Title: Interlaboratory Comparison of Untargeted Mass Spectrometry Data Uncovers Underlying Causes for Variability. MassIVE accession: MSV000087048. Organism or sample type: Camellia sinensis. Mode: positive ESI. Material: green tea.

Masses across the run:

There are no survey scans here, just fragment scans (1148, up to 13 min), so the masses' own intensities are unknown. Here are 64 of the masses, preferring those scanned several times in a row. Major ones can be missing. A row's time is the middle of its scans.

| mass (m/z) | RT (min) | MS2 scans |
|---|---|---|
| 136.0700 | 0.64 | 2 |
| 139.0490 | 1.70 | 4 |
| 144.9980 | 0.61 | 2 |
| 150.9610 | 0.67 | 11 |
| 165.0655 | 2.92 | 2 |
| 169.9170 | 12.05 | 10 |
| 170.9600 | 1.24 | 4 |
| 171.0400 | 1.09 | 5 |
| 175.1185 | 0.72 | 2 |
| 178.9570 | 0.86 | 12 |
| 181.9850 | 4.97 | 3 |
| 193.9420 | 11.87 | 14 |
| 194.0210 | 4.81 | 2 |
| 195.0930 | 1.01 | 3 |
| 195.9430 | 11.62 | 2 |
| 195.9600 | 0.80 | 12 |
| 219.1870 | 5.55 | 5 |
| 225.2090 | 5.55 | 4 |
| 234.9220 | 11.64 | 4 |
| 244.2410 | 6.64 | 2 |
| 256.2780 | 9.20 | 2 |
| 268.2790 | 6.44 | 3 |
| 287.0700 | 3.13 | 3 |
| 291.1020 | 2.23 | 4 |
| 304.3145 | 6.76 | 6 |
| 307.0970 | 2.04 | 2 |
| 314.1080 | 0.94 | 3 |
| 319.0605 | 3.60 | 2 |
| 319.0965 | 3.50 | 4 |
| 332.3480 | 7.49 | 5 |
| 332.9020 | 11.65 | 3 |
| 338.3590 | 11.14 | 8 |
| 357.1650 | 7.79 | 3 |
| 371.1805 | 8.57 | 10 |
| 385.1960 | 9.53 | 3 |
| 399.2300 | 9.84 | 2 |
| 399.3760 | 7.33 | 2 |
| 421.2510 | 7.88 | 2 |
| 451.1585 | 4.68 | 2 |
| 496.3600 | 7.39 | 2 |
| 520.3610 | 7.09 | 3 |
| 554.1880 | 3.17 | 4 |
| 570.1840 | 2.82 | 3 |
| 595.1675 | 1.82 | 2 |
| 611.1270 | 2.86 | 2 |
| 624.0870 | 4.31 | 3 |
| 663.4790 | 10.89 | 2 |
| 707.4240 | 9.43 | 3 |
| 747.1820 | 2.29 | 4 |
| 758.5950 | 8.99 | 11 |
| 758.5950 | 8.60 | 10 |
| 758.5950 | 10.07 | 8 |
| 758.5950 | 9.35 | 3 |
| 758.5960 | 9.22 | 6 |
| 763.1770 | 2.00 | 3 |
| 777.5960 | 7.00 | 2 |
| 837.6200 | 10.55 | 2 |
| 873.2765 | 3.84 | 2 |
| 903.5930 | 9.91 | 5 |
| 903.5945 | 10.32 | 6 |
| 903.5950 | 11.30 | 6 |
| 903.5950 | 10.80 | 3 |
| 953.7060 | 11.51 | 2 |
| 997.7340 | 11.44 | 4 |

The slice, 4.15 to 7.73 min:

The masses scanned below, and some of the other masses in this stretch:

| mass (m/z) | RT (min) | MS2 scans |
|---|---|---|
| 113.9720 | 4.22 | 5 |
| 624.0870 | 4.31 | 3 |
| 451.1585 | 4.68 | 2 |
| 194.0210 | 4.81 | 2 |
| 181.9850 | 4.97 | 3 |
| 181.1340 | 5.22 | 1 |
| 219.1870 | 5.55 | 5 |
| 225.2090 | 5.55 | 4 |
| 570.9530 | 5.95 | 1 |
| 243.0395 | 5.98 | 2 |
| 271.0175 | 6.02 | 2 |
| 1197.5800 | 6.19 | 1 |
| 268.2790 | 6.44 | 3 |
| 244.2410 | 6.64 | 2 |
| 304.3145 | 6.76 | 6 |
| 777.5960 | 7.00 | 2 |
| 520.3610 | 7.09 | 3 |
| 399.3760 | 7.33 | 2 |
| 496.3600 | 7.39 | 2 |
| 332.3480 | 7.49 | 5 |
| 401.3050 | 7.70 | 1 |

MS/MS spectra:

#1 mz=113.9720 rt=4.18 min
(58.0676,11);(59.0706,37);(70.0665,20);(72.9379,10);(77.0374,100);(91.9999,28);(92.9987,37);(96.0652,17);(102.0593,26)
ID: Reads as inorganic or metal-containing ion. A better scan would help confirm this.

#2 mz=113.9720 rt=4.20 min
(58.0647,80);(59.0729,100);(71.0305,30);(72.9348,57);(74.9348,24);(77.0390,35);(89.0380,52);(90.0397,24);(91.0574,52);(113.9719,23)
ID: Reads as inorganic or metal-containing ion. A better scan would help confirm this.

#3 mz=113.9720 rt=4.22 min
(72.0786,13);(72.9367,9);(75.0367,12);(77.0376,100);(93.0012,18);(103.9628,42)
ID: Reads as inorganic or metal-containing ion. A better scan would help confirm this.

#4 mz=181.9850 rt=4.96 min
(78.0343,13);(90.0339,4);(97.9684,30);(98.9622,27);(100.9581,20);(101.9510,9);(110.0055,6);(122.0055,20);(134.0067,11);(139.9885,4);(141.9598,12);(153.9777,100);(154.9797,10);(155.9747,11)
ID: Reads as inorganic or metal-containing ion.

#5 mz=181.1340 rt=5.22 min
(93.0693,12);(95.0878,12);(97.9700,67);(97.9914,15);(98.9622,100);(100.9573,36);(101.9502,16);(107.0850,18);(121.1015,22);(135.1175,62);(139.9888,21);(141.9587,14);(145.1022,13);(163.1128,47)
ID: Tentative composition C10H17N2O+. Another ion of the same compound would help confirm this.

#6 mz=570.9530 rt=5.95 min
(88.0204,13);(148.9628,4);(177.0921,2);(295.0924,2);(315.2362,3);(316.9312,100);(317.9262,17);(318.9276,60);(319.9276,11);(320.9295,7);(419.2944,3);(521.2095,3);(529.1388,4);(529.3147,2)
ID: Reads as inorganic or metal-containing ion.

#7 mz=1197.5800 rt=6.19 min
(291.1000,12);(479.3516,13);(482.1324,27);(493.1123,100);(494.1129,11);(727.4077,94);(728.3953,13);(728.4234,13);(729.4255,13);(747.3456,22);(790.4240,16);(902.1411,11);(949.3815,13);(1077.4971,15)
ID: Ion C61H90NaO22+, likely [M+Na]+ of C61H90O22; structure open. Another ion of the same compound would help confirm this.
Fragment ions:
- 949.3815 C48H62NaO18+

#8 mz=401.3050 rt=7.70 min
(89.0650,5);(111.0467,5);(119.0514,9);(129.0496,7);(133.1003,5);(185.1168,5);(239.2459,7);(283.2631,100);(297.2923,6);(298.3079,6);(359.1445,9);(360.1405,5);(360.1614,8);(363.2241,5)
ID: Tentative composition C26H41O3+.
Fragment ions:
- 133.1003 C10H13+
- 185.1168 C10H17O3+
- 283.2631 C18H35O2+ (loss of C8H6O)
Ranked candidates:
- Maxacalcitol, C=C1C(=CC=C2CCCC3(C)C2CCC3C(C)OCCC(C)(C)O)CC(O)CC1O as [M+H-H2O]+ (0.08)
- Inecalcitol, CC(CC#CC(C)(C)O)C1CCC2C(=CC=C3CC(O)CC(O)C3)CCCC21C as [M+H]+ (0.05)
- something else (0.87)

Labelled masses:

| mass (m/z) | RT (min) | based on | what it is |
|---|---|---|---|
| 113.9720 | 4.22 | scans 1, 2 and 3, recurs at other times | probably an inorganic or metal-containing ion (perhaps background, or a peak's tail) |
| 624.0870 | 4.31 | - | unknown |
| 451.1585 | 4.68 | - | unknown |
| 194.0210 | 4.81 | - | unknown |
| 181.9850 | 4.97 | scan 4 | probably an inorganic or metal-containing ion |
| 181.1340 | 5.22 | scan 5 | tentatively C10H17N2O+ |
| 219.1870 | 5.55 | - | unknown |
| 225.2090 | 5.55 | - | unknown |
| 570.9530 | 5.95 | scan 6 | probably an inorganic or metal-containing ion |
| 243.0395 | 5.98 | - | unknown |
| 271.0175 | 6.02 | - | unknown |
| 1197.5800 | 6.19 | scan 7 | probably C61H90O22 [M+Na]+ |
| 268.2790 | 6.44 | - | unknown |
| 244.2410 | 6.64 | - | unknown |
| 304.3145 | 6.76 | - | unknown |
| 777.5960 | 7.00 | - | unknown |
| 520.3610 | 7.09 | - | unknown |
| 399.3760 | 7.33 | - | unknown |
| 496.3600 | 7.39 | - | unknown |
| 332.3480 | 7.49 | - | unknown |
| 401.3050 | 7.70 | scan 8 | tentatively C26H41O3+ |